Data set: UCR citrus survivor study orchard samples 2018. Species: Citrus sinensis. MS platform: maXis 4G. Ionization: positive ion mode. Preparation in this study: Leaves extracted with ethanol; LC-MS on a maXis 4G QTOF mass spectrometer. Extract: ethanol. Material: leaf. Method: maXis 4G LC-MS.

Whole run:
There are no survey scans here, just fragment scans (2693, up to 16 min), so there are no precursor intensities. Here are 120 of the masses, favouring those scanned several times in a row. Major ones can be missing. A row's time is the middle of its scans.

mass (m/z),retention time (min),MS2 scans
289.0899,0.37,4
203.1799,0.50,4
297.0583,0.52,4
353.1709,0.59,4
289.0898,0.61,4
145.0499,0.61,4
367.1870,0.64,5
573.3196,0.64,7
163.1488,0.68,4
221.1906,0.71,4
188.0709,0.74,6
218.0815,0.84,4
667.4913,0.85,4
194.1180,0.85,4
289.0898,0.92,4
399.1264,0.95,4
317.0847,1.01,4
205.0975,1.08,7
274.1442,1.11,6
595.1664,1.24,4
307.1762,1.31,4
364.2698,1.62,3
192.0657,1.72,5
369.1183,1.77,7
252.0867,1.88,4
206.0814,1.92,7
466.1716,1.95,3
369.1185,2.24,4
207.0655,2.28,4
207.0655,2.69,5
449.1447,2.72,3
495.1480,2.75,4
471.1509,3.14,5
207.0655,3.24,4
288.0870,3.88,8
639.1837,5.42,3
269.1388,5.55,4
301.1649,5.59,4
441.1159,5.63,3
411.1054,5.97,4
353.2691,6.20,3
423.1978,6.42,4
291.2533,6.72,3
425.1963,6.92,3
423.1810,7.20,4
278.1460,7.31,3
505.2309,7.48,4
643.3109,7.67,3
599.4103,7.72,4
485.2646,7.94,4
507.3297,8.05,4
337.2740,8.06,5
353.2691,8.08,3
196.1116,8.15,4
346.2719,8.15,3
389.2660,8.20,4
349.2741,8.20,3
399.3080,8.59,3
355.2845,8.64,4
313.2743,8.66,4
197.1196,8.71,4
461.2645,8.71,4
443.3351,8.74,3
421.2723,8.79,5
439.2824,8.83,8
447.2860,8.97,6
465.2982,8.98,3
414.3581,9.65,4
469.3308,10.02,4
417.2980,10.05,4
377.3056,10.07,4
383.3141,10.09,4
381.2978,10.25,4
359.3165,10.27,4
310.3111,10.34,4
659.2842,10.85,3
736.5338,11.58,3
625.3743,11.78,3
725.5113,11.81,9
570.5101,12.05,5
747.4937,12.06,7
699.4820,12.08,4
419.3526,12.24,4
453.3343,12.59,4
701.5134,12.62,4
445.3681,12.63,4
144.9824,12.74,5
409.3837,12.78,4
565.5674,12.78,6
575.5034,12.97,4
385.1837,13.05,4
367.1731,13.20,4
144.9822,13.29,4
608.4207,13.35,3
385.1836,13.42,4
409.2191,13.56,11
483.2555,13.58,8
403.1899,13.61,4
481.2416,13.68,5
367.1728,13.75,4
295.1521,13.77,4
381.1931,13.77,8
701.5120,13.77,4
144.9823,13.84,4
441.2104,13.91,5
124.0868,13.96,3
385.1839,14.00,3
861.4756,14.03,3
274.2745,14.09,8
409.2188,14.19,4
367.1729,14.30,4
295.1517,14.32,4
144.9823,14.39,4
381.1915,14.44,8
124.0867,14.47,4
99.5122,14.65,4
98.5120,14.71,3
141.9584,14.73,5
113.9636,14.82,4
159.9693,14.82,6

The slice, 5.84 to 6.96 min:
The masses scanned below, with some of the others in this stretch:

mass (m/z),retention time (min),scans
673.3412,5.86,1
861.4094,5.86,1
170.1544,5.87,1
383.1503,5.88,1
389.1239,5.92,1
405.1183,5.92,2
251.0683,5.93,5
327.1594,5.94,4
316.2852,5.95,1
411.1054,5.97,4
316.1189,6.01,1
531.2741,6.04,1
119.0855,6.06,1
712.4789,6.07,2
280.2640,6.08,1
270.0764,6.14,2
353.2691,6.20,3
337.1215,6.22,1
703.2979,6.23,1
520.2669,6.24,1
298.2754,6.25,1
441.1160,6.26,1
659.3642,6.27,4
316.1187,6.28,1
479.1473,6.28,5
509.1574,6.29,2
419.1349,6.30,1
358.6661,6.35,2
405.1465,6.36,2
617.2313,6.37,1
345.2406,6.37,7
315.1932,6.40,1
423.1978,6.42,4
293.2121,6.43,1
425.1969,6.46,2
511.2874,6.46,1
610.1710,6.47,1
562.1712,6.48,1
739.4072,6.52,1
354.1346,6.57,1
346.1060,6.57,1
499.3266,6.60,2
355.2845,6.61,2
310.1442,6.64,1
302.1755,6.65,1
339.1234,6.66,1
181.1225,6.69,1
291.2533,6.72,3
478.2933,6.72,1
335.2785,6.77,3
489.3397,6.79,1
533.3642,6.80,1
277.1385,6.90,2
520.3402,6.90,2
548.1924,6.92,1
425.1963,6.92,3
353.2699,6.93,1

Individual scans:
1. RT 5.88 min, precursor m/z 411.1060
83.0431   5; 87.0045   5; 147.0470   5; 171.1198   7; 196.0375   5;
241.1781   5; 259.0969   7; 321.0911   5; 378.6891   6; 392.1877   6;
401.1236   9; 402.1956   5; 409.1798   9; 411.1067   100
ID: Ion formula probably C20H20NaO8+. This scan alone may not settle the call.

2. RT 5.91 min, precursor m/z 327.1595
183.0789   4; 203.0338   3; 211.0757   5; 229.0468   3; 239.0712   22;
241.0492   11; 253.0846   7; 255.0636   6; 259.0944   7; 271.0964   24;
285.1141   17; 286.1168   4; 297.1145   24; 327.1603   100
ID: Composition C20H23O4+; not identified further. This scan alone may not settle the call.

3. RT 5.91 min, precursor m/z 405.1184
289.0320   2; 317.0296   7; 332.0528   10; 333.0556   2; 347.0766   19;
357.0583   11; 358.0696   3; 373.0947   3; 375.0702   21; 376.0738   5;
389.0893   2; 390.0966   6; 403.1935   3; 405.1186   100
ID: Ion C20H21O9+, likely [M+H]+ of C20H20O9; structure open. Class: Flavonoids.
Fragment ions:
405.1186 C20H21O9+ precursor
375.0702 C18H15O9+ (loss of C2H6)
358.0696 C18H14O8+•
347.0766 C17H15O8+ (loss of C3H6O)
332.0528 C16H12O8+•
317.0296 C15H9O8+ (loss of C5H12O)
Ranked candidates for C20H20O9 [M+H]+:
COc1ccc(-c2oc3c(OC)c(OC)c(O)c(O)c3c(=O)c2OC)cc1OC, p=0.16
5,7-Dihydroxy-3,6,8,3',4'-pentamethoxyflavone, COc1ccc(-c2oc3c(OC)c(O)c(OC)c(O)c3c(=O)c2OC)cc1OC, p=0.11
3,5-dihydroxy-6,7,8,3',4'-pentamethoxyflavone, COc1ccc(-c2oc3c(OC)c(OC)c(OC)c(O)c3c(=O)c2O)cc1OC, p=0.04
none of these, p=0.69

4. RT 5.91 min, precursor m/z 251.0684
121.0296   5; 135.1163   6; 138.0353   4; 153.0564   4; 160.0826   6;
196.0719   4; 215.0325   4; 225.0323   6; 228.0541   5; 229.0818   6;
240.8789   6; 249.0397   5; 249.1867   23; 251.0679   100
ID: Composition C14H12NaO3+; not identified further. Another ion of the same compound would help confirm this.

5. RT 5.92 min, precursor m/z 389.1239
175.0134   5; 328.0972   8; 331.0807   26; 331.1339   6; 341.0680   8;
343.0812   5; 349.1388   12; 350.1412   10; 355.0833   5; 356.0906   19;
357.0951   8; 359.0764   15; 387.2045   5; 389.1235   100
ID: [M+H]+ of C20H20O8; a weak lead is Artemetin, COc1ccc(-c2oc3cc(OC)c(OC)c(O)c3c(=O)c2OC)cc1OC or something close to it.

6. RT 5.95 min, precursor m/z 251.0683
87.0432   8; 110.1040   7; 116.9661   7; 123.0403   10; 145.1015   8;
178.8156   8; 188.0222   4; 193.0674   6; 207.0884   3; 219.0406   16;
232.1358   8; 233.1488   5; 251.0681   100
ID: Composition C14H12NaO3+; not identified further. Another ion of the same compound would help confirm this.

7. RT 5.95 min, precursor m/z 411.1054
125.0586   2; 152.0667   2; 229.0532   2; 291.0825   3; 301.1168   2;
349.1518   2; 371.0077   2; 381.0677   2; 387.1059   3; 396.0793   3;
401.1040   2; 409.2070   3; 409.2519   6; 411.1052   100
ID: Comes out with scan 5, and the two masses fit one molecule, C20H20O8, as [M+H]+ there and [M+Na]+ here. The ion is then C20H20NaO8+.

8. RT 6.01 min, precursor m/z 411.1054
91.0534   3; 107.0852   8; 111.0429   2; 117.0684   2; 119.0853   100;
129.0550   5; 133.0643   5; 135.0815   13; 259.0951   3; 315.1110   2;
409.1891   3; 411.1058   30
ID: Comes out with scan 5, and the two masses fit one molecule, C20H20O8, as [M+H]+ there and [M+Na]+ here. So this ion is probably C20H20NaO8+.
Fragment ions:
411.1058 C20H20NaO8+ precursor
135.0815 C9H11O+
133.0643 C9H9O+
129.0550 C6H9O3+
119.0853 C9H11+
107.0852 C8H11+

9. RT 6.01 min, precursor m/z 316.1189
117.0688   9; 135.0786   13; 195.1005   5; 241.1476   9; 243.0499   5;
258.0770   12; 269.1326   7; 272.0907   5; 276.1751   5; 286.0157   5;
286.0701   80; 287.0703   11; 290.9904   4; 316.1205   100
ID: Candidate ion formulas, none certain: C17H18NO5+, score 0.15. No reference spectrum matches.

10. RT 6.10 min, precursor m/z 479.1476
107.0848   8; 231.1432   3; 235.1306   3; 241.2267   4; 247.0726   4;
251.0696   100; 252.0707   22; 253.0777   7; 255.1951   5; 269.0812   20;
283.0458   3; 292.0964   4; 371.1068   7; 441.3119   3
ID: Composition C28H24NaO6+; not identified further. This scan alone may not settle the call.
Fragment ions:
371.1068 C27H15O2+
269.0812 C16H13O4+
251.0696 C16H11O3+
107.0848 C8H11+

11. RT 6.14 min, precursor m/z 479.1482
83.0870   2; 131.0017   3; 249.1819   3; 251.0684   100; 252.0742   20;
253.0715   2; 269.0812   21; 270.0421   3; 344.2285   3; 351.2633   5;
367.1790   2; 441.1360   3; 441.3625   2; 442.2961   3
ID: Ion formula probably C28H24NaO6+. Another ion of the same compound would help confirm this.
Fragment ions:
269.0812 C16H13O4+
251.0684 C14H12NaO3+

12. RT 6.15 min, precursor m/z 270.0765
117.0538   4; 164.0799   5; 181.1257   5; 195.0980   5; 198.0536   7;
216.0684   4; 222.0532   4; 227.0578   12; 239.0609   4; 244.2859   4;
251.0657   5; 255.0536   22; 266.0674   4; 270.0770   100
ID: Ion formula probably C15H12NO4+.

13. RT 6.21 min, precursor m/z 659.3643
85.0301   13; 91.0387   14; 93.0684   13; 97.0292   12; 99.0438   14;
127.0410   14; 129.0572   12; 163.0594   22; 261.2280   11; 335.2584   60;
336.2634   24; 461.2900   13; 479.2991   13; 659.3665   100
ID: Ion formula probably C33H55O13+.
Fragment ions:
659.3665 C33H55O13+ precursor
479.2991 C27H43O7+
461.2900 C27H41O6+
335.2584 C21H35O3+
163.0594 C6H11O5+
99.0438 C5H7O2+
97.0292 C5H5O2+
91.0387 C3H7O3+

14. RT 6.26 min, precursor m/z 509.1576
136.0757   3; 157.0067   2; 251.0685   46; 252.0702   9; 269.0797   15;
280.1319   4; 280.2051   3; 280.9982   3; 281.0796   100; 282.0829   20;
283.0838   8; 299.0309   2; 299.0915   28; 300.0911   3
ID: Ion C29H26NaO7+, likely [M+Na]+ of C29H26O7; structure open. This scan alone may not settle the call.
Fragment ions:
299.0915 C17H15O5+
281.0796 C15H14NaO4+
251.0685 C14H12NaO3+

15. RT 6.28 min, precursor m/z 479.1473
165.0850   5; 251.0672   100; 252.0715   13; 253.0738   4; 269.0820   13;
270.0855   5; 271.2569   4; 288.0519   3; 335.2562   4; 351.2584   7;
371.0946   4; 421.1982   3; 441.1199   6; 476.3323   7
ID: Ion formula probably C28H24NaO6+. This scan alone may not settle the call.
Fragment ions:
269.0820 C16H13O4+
251.0672 C14H12NaO3+

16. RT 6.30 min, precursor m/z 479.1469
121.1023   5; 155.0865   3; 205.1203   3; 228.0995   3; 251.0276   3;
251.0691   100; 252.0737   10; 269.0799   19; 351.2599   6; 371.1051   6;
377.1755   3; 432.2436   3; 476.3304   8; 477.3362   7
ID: Composition C28H24NaO6+; not identified further. This scan alone may not settle the call.

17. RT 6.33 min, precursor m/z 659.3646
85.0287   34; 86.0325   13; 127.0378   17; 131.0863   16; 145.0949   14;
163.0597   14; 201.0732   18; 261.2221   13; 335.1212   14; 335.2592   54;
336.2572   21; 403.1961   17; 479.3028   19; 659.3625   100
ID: Composition C33H55O13+; not identified further. This scan alone may not settle the call.

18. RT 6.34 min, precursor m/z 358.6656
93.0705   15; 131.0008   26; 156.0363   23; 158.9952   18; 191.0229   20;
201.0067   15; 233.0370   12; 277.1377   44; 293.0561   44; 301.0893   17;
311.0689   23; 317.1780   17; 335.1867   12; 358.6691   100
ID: By mass alone: 93.0705 C7H9+. No formula scored well. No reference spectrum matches.

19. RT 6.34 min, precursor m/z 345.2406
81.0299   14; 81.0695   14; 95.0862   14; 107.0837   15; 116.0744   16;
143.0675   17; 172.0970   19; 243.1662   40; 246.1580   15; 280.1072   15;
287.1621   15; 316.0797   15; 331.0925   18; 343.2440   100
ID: Ion formula probably C20H34NaO3+. This scan alone may not settle the call. Some main peaks are unassigned, so the spectrum may be mixed.

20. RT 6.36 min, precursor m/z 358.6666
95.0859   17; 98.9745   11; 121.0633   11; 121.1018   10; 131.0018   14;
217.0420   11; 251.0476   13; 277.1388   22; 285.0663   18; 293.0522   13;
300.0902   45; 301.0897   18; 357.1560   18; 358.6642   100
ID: By mass alone: 121.1018 C9H13+, 95.0859 C7H11+. No formula scored well. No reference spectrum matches.

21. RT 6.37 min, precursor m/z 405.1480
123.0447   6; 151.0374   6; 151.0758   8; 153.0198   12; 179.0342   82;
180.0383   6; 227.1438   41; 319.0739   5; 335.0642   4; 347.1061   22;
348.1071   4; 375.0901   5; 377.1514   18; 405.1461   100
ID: By mass alone: 151.0758 C9H11O2+, 123.0447 C7H7O2+. No formula scored well. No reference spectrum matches.

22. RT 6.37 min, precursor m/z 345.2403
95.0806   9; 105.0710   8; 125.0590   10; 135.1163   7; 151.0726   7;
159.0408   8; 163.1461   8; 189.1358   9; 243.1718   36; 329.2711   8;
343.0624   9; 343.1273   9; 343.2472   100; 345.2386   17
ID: Ion formula probably C20H34NaO3+. Some main peaks are unassigned, so the spectrum may be mixed.

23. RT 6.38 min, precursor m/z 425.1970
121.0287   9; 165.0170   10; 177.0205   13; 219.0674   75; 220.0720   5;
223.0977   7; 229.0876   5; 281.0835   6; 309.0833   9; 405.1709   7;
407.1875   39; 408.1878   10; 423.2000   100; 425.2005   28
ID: Ion formula probably C25H29O6+. This scan alone may not settle the call.

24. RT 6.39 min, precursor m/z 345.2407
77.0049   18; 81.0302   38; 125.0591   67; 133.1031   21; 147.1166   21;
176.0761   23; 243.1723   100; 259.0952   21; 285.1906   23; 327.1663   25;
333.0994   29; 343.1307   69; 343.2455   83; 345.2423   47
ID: Ion formula probably C20H34NaO3+. Some main peaks are unassigned, so the spectrum may be mixed.

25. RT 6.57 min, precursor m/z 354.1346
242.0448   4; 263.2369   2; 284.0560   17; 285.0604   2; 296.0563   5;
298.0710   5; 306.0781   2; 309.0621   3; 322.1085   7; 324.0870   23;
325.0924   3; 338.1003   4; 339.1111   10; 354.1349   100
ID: Composition C20H20NO5+; not identified further.
Fragment ions:
354.1349 C20H20NO5+ precursor
339.1111 C19H17NO5+•
324.0870 C18H14NO5+ (loss of C2H6)
322.1085 C19H16NO4+ (loss of CH4O)
298.0710 C16H12NO5+ (loss of C4H8)
296.0563 C16H10NO5+ (loss of C4H10)
284.0560 C15H10NO5+ (loss of C5H10)
242.0448 C13H8NO4+

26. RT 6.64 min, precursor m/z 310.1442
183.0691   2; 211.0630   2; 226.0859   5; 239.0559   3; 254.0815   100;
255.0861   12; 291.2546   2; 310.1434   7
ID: Ion C19H20NO3+, likely [M+H]+ of C19H19NO3; structure open.
Fragment ions:
310.1434 C19H20NO3+ precursor
254.0815 C15H12NO3+ (loss of C4H8)
226.0859 C14H12NO2+ (loss of C5H8O)

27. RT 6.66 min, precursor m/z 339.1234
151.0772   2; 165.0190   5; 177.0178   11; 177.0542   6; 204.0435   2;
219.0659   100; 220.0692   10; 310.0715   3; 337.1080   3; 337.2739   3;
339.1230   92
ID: Ion C20H19O5+, likely [M+H]+ of C20H18O5; structure open.
Fragment ions:
339.1230 C20H19O5+ precursor
219.0659 C12H11O4+
177.0542 C10H9O3+
177.0178 C9H5O4+
165.0190 C8H5O4+
Ranked candidates for C20H18O5 [M+H]+:
CC1(C)C=Cc2c(cc(O)c(C(=O)C=Cc3ccc(O)cc3)c2O)O1, p=0.08
CC1(C)C=Cc2c(cc(O)c3c2OC(c2ccc(O)cc2)CC3=O)O1, p=0.04
none of these, p=0.88

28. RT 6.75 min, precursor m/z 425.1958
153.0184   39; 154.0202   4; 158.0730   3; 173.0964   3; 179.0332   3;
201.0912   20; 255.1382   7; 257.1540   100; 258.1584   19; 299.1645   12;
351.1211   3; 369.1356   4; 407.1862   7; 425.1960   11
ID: Ion C25H29O6+, likely [M+H]+ of C25H28O6; structure open.
Fragment ions:
425.1960 C25H29O6+ precursor
407.1862 C25H27O5+ (loss of H2O)
299.1645 C19H23O3+
257.1540 C17H21O2+
255.1382 C17H19O2+
201.0912 C13H13O2+
153.0184 C7H5O4+
Ranked candidates for C25H28O6 [M+H]+:
Sigmoidin A, CC(C)=CCc1cc(C2CC(=O)c3c(O)cc(O)cc3O2)c(CC=C(C)C)c(O)c1O, p=0.27
C=C(C)CCc1cc(C=CC(=O)c2c(O)cc(O)cc2O)c(CCC(=C)C)c(O)c1O, p=0.08
none of these, p=0.65

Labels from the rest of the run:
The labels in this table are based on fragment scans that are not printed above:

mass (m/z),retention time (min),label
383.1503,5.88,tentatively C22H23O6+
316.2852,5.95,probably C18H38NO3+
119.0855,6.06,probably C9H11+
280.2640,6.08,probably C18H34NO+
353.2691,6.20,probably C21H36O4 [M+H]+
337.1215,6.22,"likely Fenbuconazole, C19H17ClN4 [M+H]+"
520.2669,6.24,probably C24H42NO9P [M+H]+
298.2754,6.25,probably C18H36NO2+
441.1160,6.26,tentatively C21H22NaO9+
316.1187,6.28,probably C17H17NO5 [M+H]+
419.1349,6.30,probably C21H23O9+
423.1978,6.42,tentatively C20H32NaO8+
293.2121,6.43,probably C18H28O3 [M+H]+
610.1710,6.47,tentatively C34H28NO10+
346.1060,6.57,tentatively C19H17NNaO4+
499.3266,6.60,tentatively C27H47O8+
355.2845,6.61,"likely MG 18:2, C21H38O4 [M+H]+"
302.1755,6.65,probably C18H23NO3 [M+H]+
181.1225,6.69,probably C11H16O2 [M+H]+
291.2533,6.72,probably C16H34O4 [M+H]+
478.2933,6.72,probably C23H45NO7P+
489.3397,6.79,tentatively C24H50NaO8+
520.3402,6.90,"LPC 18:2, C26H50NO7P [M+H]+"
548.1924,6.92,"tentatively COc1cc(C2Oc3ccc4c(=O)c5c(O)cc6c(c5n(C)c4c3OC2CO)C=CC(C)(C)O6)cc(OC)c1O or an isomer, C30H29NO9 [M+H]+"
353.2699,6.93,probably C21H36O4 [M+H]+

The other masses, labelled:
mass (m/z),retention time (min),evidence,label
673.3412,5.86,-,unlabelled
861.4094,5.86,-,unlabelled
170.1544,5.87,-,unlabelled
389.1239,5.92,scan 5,"tentatively Artemetin or an isomer, C20H20O8 [M+H]+"
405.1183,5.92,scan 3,probably C20H20O9 [M+H]+
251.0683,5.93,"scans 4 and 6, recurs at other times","probably C14H12NaO3+ (perhaps background, or a peak's tail)"
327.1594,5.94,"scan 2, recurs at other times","probably C20H23O4+ (perhaps background, or a peak's tail)"
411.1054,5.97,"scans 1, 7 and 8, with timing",probably [M+Na]+ of the molecule that gives 389.1239 (tentatively Artemetin or an isomer)
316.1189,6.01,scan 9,unlabelled
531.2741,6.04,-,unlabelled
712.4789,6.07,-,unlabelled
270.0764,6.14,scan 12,tentatively C15H12NO4+
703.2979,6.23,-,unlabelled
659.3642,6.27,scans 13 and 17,tentatively C33H55O13+
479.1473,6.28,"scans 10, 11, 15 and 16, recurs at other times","probably C28H24NaO6+ (perhaps background, or a peak's tail)"
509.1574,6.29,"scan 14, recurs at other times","probably C29H26O7 [M+Na]+ (perhaps background, or a peak's tail)"
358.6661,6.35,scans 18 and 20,unlabelled
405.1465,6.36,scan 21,unlabelled
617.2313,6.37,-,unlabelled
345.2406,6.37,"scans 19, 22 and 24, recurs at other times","tentatively C20H34NaO3+ (the spectrum may be mixed) (perhaps background, or a peak's tail)"
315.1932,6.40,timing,probably [M+Na]+ of the molecule that gives 293.2121 (C18H28O3)
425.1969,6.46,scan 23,tentatively C25H29O6+
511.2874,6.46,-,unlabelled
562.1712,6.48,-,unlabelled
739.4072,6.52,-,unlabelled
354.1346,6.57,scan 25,C20H20NO5+
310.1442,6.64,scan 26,probably C19H19NO3 [M+H]+
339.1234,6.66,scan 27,probably C20H18O5 [M+H]+
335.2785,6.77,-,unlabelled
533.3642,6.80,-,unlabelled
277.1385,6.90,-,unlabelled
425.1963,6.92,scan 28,probably C25H28O6 [M+H]+

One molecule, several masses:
- At 5.92 min, 2 masses probably come from one molecule, tentatively Artemetin or an isomer (C20H20O8): 389.1239 [M+H]+ and 411.1054 [M+Na]+.
- At 6.43 min, 2 masses probably come from one molecule, C18H28O3: 293.2121 [M+H]+ and 315.1932 [M+Na]+.